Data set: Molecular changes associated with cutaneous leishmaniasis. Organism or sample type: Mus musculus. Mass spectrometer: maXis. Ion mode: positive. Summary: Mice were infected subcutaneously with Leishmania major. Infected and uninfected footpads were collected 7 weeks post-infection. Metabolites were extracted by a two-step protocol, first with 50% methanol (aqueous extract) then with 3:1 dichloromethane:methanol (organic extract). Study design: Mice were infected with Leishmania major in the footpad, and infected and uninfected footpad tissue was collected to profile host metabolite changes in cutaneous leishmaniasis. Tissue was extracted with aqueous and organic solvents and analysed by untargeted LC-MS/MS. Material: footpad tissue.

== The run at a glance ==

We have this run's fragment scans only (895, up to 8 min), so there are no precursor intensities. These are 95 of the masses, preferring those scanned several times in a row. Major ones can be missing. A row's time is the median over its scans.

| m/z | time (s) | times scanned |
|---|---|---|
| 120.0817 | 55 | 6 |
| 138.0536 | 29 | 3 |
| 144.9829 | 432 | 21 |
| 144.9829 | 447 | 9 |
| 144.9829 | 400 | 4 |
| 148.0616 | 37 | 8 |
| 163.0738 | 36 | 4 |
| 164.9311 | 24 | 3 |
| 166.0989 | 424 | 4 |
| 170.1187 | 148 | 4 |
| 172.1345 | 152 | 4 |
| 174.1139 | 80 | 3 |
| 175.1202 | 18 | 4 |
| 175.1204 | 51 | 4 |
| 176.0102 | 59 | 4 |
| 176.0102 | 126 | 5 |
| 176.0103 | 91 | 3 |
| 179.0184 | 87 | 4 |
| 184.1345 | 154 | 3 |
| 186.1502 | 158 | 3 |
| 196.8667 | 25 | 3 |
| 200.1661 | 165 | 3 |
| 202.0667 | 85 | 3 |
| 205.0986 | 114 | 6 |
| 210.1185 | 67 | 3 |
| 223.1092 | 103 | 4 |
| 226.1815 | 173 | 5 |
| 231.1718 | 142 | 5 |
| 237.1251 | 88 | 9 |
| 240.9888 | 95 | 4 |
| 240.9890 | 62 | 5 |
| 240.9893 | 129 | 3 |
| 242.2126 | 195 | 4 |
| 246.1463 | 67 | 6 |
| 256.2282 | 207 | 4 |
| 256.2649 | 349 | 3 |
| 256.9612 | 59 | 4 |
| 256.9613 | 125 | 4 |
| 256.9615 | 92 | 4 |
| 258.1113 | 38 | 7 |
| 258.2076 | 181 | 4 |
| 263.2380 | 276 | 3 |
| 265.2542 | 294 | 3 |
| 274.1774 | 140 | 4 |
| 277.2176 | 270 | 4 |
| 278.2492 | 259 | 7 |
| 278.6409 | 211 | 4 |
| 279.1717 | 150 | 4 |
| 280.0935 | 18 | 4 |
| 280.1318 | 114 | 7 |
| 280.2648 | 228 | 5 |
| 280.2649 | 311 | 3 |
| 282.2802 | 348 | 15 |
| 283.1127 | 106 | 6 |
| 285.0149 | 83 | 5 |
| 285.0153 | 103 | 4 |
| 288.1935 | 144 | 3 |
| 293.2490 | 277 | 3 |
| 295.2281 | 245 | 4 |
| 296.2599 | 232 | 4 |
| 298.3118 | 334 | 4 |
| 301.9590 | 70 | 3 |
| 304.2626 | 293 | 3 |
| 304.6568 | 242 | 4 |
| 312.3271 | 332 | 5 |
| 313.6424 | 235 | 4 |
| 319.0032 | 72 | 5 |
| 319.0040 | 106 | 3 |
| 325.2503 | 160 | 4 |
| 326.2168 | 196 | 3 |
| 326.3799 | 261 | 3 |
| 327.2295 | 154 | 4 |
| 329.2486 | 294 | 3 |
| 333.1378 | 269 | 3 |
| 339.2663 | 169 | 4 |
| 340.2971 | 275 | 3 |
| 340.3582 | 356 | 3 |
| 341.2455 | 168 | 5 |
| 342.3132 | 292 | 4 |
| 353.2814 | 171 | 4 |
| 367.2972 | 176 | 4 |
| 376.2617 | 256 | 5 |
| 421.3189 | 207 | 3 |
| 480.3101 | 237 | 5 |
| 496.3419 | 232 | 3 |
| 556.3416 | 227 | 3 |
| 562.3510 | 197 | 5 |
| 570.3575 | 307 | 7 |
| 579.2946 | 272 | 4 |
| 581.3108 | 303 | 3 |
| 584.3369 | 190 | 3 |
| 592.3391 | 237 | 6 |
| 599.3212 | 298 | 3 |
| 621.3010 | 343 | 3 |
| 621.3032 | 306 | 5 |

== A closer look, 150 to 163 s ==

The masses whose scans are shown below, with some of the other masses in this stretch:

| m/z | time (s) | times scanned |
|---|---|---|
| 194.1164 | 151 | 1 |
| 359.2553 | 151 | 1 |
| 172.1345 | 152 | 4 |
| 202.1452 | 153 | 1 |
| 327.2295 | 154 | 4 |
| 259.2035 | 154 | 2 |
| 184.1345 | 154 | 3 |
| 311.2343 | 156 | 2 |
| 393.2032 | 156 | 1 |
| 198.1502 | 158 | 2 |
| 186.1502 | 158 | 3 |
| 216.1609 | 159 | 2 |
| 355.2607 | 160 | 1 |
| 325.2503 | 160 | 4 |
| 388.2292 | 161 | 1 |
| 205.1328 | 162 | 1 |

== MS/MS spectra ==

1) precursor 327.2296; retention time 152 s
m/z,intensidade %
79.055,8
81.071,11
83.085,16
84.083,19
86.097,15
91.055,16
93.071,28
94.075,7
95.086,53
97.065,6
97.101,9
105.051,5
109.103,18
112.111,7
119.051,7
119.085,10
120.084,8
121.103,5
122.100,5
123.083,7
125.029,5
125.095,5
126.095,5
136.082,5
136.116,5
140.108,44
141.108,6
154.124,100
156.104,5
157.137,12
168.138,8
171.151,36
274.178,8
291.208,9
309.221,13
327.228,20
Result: Best ion formula, uncertain: C17H31N2O4+. (p = 0.77).
Peak formulas, by exact mass: 79.055 = C6H7+; 81.071 = C6H9+; 83.085 = C6H11+; 84.083 = C5H10N+; 86.097 = C5H12N+; 91.055 = C7H7+; 93.071 = C7H9+; 95.086 = C7H11+; 97.065 = C6H9O+; 97.101 = C7H13+; 109.103 = C8H13+; 112.111 = C7H14N+; 119.051 = C8H7O+; 119.085 = C9H11+; 121.103 = C9H13+; 125.095 = C8H13O+; 140.108 = C8H14NO+; 154.124 = C9H16NO+; 156.104 = C8H14NO2+; 168.138 = C10H18NO+; 171.151 = C9H19N2O+; 274.178 = C17H24NO2+; 291.208 = C17H27N2O2+; 309.221 = C17H29N2O3+; 327.228 = C17H31N2O4+ (precursor)

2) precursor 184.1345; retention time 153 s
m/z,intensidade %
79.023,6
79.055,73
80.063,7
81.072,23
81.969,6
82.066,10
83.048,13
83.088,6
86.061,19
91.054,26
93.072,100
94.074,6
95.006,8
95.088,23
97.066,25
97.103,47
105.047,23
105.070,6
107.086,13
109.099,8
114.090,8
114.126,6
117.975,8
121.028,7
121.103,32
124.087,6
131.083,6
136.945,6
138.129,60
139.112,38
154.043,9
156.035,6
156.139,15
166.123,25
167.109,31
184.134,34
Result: Composition C10H18NO2+; not identified further. (p = 1.00).
Peak formulas, by exact mass: 79.055 = C6H7+; 81.072 = C6H9+; 82.066 = C5H8N+; 83.048 = C5H7O+; 86.061 = C4H8NO+; 91.054 = C7H7+; 93.072 = C7H9+; 95.088 = C7H11+; 97.066 = C6H9O+; 97.103 = C7H13+; 105.070 = C8H9+; 107.086 = C8H11+; 114.090 = C6H12NO+; 114.126 = C7H16N+; 121.103 = C9H13+; 138.129 = C9H16N+; 139.112 = C9H15O+; 156.139 = C9H18NO+; 166.123 = C10H16NO+; 167.109 = C10H15O2+; 184.134 = C10H18NO2+ (precursor)

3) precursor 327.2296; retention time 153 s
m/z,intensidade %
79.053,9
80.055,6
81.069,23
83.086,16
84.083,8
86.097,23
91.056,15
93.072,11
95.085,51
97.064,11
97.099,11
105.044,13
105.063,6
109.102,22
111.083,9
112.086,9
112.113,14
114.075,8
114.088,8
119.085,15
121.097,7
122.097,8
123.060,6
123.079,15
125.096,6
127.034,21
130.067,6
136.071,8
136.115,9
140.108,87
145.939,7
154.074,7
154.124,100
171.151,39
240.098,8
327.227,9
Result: Best ion formula, uncertain: C17H31N2O4+. (p = 0.77).
Peak formulas, by exact mass: 79.053 = C6H7+; 81.069 = C6H9+; 83.086 = C6H11+; 86.097 = C5H12N+; 93.072 = C7H9+; 95.085 = C7H11+; 97.064 = C6H9O+; 97.099 = C7H13+; 105.044 = C6H5N2+; 109.102 = C8H13+; 112.113 = C7H14N+; 119.085 = C9H11+; 121.097 = C4H13N2O2+; 122.097 = C8H12N+; 123.079 = C8H11O+; 125.096 = C8H13O+; 130.067 = C9H8N+; 140.108 = C8H14NO+; 154.124 = C9H16NO+; 171.151 = C9H19N2O+; 327.227 = C17H31N2O4+ (precursor)

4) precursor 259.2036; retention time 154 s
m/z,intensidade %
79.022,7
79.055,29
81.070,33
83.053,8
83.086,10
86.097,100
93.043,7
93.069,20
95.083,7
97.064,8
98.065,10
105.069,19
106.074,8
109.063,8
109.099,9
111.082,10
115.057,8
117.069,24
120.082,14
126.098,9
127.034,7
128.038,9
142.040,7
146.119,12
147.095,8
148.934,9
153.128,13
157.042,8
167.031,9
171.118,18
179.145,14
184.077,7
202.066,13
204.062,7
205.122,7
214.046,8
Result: Small ions: 111.082 C7H11O+, 86.097 C5H12N+, 83.086 C6H11+. Formula candidates: C13H27N2O3+, score 0.11. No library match.

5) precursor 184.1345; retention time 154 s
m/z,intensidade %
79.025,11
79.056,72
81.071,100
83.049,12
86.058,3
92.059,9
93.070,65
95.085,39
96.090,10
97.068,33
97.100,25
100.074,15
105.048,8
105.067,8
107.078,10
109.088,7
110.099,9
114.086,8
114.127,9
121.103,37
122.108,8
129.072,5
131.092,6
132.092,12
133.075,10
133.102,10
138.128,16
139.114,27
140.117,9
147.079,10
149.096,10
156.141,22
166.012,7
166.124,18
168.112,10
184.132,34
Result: Composition C10H18NO2+; not identified further. (p = 1.00).
Peak formulas, by exact mass: 79.056 = C6H7+; 81.071 = C6H9+; 83.049 = C5H7O+; 93.070 = C7H9+; 95.085 = C7H11+; 97.100 = C7H13+; 114.127 = C7H16N+; 138.128 = C9H16N+; 139.114 = C9H15O+; 149.096 = C10H13O+; 166.124 = C10H16NO+; 184.132 = C10H18NO2+ (precursor)
Ranked candidates: 0.08 azacycloundecane-2,11-dione, O=C1CCCCCCCCC(=O)N1 as [M+H]+; 0.05 10-amino-10-oxodecanoic acid, NC(=O)CCCCCCCCC(=O)O as [M+H-H2O]+; 0.87 something else

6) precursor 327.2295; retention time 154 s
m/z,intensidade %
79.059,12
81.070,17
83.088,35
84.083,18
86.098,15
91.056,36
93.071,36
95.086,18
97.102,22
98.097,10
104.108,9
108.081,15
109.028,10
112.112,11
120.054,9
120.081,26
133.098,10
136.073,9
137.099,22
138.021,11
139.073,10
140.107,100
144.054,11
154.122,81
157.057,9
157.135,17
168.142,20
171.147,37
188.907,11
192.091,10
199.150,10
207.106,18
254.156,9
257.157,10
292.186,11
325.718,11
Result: Best ion formula, uncertain: C17H31N2O4+. A better scan would help confirm this. (p = 0.76).
Peak formulas, by exact mass: 81.070 = C6H9+; 84.083 = C5H10N+; 86.098 = C5H12N+; 91.056 = C7H7+; 93.071 = C7H9+; 95.086 = C7H11+; 97.102 = C7H13+; 98.097 = C6H12N+; 104.108 = C5H14NO+; 108.081 = C7H10N+; 109.028 = C6H5O2+; 112.112 = C7H14N+; 120.081 = C8H10N+; 133.098 = C5H13N2O2+; 139.073 = C3H11N2O4+; 140.107 = C8H14NO+; 154.122 = C9H16NO+; 157.135 = C8H17N2O+; 199.150 = C15H19+

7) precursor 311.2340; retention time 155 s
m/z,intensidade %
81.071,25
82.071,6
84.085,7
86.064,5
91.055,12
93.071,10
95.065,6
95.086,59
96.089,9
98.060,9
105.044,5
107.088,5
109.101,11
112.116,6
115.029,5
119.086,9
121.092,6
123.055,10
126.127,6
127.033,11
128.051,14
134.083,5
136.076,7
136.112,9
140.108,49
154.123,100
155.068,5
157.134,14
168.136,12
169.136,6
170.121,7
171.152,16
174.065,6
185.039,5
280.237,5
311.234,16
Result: Small ions: 126.127 C8H16N+, 93.071 C7H9+, 81.071 C6H9+. Formula candidates: C17H31N2O3+, score 0.20. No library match.

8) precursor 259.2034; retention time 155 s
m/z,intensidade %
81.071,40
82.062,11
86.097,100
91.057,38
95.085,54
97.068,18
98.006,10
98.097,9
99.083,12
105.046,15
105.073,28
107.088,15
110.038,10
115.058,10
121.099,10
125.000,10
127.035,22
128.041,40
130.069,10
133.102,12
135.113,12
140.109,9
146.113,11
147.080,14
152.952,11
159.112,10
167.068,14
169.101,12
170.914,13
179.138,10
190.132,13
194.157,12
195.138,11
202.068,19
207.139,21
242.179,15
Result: Neutral losses: NH3 to 242.179. Small ions: 98.097 C6H12N+, 86.097 C5H12N+, 81.071 C6H9+. No formula scored well. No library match.

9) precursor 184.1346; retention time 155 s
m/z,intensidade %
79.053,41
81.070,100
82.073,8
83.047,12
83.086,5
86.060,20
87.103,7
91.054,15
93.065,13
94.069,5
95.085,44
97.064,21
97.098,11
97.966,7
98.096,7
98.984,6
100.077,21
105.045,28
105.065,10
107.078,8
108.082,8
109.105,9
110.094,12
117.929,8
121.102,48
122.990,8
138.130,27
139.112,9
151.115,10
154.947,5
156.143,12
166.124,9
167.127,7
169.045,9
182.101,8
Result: Composition C10H18NO2+; not identified further. (p = 1.00).
Peak formulas, by exact mass: 79.053 = C6H7+; 81.070 = C6H9+; 83.086 = C6H11+; 86.060 = C4H8NO+; 91.054 = C7H7+; 95.085 = C7H11+; 97.064 = C6H9O+; 98.096 = C6H12N+; 100.077 = C5H10NO+; 108.082 = C7H10N+; 121.102 = C9H13+; 139.112 = C9H15O+; 166.124 = C10H16NO+

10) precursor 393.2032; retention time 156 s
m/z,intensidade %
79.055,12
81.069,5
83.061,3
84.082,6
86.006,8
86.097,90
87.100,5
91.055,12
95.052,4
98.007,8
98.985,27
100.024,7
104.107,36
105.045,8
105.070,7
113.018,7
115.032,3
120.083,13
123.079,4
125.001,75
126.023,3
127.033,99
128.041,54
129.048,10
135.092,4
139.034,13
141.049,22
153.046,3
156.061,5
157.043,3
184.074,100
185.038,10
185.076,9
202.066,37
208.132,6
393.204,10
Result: Small ions: 104.107 C5H14NO+, 86.097 C5H12N+, 84.082 C5H10N+. No formula scored well. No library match.

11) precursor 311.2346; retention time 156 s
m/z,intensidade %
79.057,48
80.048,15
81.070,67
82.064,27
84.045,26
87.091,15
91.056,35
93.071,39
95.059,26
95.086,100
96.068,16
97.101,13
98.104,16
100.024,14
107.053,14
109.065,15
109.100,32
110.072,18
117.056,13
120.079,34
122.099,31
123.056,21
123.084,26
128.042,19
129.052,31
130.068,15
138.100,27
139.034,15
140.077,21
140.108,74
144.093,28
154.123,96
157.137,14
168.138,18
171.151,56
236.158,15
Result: Small ions: 97.101 C7H13+, 93.071 C7H9+, 87.091 C4H11N2+, 84.045 C4H6NO+. Formula candidates: C17H31N2O3+, score 0.14. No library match.

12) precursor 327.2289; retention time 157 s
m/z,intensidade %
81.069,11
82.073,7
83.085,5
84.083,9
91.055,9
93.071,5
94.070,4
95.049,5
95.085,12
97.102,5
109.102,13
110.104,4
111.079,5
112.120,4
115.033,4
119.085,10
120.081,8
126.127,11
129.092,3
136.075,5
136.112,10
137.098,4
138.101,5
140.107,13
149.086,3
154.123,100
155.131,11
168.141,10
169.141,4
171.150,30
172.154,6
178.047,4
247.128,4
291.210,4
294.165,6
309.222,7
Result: Best ion formula, uncertain: C17H31N2O4+. (p = 0.77).
Peak formulas, by exact mass: 81.069 = C6H9+; 83.085 = C6H11+; 84.083 = C5H10N+; 91.055 = C7H7+; 93.071 = C7H9+; 95.049 = C6H7O+; 95.085 = C7H11+; 97.102 = C7H13+; 109.102 = C8H13+; 119.085 = C9H11+; 120.081 = C8H10N+; 126.127 = C8H16N+; 136.075 = C8H10NO+; 136.112 = C9H14N+; 137.098 = C9H13O+; 140.107 = C8H14NO+; 154.123 = C9H16NO+; 171.150 = C9H19N2O+

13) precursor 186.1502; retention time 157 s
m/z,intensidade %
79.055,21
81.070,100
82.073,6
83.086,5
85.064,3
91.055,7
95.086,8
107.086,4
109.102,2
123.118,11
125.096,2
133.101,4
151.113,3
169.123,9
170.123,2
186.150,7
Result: Composition C10H20NO2+; not identified further. (p = 1.00).
Peak formulas, by exact mass: 79.055 = C6H7+; 81.070 = C6H9+; 83.086 = C6H11+; 91.055 = C7H7+; 95.086 = C7H11+; 107.086 = C8H11+; 123.118 = C9H15+; 133.101 = C10H13+; 169.123 = C10H17O2+; 186.150 = C10H20NO2+ (precursor)

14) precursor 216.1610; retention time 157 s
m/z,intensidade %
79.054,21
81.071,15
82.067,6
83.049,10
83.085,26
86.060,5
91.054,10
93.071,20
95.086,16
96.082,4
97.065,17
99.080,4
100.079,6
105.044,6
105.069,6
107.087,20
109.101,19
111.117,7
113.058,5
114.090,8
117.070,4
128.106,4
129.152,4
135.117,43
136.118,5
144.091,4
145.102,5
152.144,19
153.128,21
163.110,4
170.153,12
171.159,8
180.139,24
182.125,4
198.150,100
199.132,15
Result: Likely formula C11H21NO3 ([M+H]+, ion C11H22NO3+). (p = 0.96).
Peak formulas, by exact mass: 79.054 = C6H7+; 81.071 = C6H9+; 82.067 = C5H8N+; 83.049 = C5H7O+; 83.085 = C6H11+; 86.060 = C4H8NO+; 91.054 = C7H7+; 93.071 = C7H9+; 95.086 = C7H11+; 97.065 = C6H9O+; 105.069 = C8H9+; 107.087 = C8H11+; 109.101 = C8H13+; 111.117 = C8H15+; 114.090 = C6H12NO+; 117.070 = C9H9+; 135.117 = C10H15+; 145.102 = C11H13+; 152.144 = C10H18N+; 153.128 = C10H17O+; 163.110 = C11H15O+; 170.153 = C10H20NO+; 180.139 = C11H18NO+; 198.150 = C11H20NO2+; 199.132 = C11H19O3+
Ranked candidates for C11H21NO3 [M+H]+: 0.19 11-amino-11-oxoundecanoic acid, NC(=O)CCCCCCCCCC(=O)O (in silico); 0.03 11-amino-2-oxoundecanoic acid, NCCCCCCCCCC(=O)C(=O)O; 0.78 something else

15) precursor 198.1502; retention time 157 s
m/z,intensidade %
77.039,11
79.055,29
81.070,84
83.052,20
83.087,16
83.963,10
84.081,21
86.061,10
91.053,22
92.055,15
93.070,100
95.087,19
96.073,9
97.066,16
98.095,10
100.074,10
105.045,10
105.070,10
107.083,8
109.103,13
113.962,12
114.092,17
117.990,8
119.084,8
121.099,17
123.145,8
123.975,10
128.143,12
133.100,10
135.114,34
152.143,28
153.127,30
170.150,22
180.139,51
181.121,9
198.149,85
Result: Comes out with scan 14, and together they fit one molecule, C11H21NO3, as [M+H]+ there and [M+H-H2O]+ here. That would make the ion C11H20NO2+.
Peak formulas, by exact mass: 77.039 = C6H5+; 79.055 = C6H7+; 81.070 = C6H9+; 83.087 = C6H11+; 84.081 = C5H10N+; 86.061 = C4H8NO+; 91.053 = C7H7+; 93.070 = C7H9+; 95.087 = C7H11+; 97.066 = C6H9O+; 98.095 = C6H12N+; 105.070 = C8H9+; 109.103 = C8H13+; 114.092 = C6H12NO+; 119.084 = C9H11+; 128.143 = C8H18N+; 133.100 = C10H13+; 152.143 = C10H18N+; 153.127 = C10H17O+; 180.139 = C11H18NO+; 181.121 = C11H17O2+; 198.149 = C11H20NO2+ (precursor)

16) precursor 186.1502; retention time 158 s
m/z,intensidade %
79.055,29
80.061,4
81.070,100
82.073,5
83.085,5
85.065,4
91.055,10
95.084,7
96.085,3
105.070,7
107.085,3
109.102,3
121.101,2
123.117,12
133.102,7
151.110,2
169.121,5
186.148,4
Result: Composition C10H20NO2+; not identified further. (p = 1.00).
Peak formulas, by exact mass: 79.055 = C6H7+; 81.070 = C6H9+; 83.085 = C6H11+; 91.055 = C7H7+; 95.084 = C7H11+; 105.070 = C8H9+; 123.117 = C9H15+; 133.102 = C10H13+; 169.121 = C10H17O2+; 186.148 = C10H20NO2+ (precursor)

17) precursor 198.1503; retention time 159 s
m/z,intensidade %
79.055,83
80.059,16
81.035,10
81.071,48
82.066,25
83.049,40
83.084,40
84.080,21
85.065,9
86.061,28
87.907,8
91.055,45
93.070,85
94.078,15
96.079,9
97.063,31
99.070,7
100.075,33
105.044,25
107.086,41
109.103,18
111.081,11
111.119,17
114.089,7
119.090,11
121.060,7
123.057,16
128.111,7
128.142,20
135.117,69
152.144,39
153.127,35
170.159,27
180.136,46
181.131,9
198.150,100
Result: Comes out with scan 14, and together they fit one molecule, C11H21NO3, as [M+H]+ there and [M+H-H2O]+ here. That would make the ion C11H20NO2+.
Peak formulas, by exact mass: 79.055 = C6H7+; 81.035 = C5H5O+; 81.071 = C6H9+; 82.066 = C5H8N+; 83.049 = C5H7O+; 83.084 = C6H11+; 84.080 = C5H10N+; 85.065 = C5H9O+; 86.061 = C4H8NO+; 91.055 = C7H7+; 93.070 = C7H9+; 97.063 = C6H9O+; 100.075 = C5H10NO+; 107.086 = C8H11+; 111.081 = C7H11O+; 128.142 = C8H18N+; 135.117 = C10H15+; 152.144 = C10H18N+; 153.127 = C10H17O+; 198.150 = C11H20NO2+ (precursor)

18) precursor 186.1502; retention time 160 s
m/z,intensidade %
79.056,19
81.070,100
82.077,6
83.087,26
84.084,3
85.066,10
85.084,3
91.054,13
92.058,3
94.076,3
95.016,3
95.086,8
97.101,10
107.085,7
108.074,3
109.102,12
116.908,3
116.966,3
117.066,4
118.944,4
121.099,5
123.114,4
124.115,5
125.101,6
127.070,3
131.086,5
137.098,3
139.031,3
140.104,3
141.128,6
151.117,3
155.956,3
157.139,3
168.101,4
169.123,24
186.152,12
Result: Best ion formula, uncertain: C10H20NO2+. A better scan would help confirm this. (p = 0.86).
Peak formulas, by exact mass: 79.056 = C6H7+; 81.070 = C6H9+; 83.087 = C6H11+; 85.066 = C5H9O+; 91.054 = C7H7+; 95.086 = C7H11+; 97.101 = C7H13+; 107.085 = C8H11+; 109.102 = C8H13+; 141.128 = C9H17O+; 169.123 = C10H17O2+
Ranked candidates for C10H19NO2 [M+H]+: 0.21 Atagabalin, CC1CC(CN)(CC(=O)O)CC1C; 0.79 something else

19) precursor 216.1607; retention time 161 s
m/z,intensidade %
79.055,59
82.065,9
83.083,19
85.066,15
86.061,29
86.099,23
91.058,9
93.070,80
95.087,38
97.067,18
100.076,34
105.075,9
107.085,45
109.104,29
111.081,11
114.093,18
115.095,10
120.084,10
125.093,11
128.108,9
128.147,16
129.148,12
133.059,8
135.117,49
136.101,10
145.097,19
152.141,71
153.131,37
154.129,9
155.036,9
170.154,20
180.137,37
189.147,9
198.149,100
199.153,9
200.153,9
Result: Likely formula C11H21NO3 ([M+H]+, ion C11H22NO3+). A better scan would help confirm this. (p = 0.93).
Peak formulas, by exact mass: 79.055 = C6H7+; 82.065 = C5H8N+; 85.066 = C5H9O+; 86.061 = C4H8NO+; 93.070 = C7H9+; 95.087 = C7H11+; 97.067 = C6H9O+; 100.076 = C5H10NO+; 107.085 = C8H11+; 111.081 = C7H11O+; 114.093 = C6H12NO+; 128.108 = C7H14NO+; 135.117 = C10H15+; 170.154 = C10H20NO+; 180.137 = C11H18NO+; 189.147 = C10H21O3+; 198.149 = C11H20NO2+
Ranked candidates for C11H21NO3 [M+H]+: 0.17 11-amino-11-oxoundecanoic acid, NC(=O)CCCCCCCCCC(=O)O (in silico); 0.03 11-amino-2-oxoundecanoic acid, NCCCCCCCCCC(=O)C(=O)O; 0.80 something else

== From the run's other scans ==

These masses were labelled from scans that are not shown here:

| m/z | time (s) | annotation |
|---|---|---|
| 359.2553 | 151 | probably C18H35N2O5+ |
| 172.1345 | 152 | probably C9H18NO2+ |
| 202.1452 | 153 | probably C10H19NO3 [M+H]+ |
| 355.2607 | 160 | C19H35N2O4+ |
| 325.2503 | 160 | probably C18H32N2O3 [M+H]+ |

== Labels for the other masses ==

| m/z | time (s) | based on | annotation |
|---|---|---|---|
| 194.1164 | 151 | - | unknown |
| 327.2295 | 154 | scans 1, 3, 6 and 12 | tentatively C17H31N2O4+ |
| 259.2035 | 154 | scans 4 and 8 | unknown |
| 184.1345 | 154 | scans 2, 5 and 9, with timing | probably [M+H-H2O]+ of the molecule that gives 202.1452 (C10H19NO3) |
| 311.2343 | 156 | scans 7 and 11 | unknown |
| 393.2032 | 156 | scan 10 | unknown |
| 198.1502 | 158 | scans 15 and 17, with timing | probably [M+H-H2O]+ of the molecule that gives 216.1609 (C11H21NO3) |
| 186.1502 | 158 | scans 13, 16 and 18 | C10H20NO2+ |
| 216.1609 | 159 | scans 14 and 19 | probably C11H21NO3 [M+H]+ |
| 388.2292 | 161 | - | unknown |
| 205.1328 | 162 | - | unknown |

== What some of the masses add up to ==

- At 153 s, 2 masses probably come from one molecule, C10H19NO3: 202.1452 [M+H]+ and 184.1345 [M+H-H2O]+.
- At 159 s, 2 masses probably come from one molecule, C11H21NO3: 216.1609 [M+H]+ and 198.1502 [M+H-H2O]+.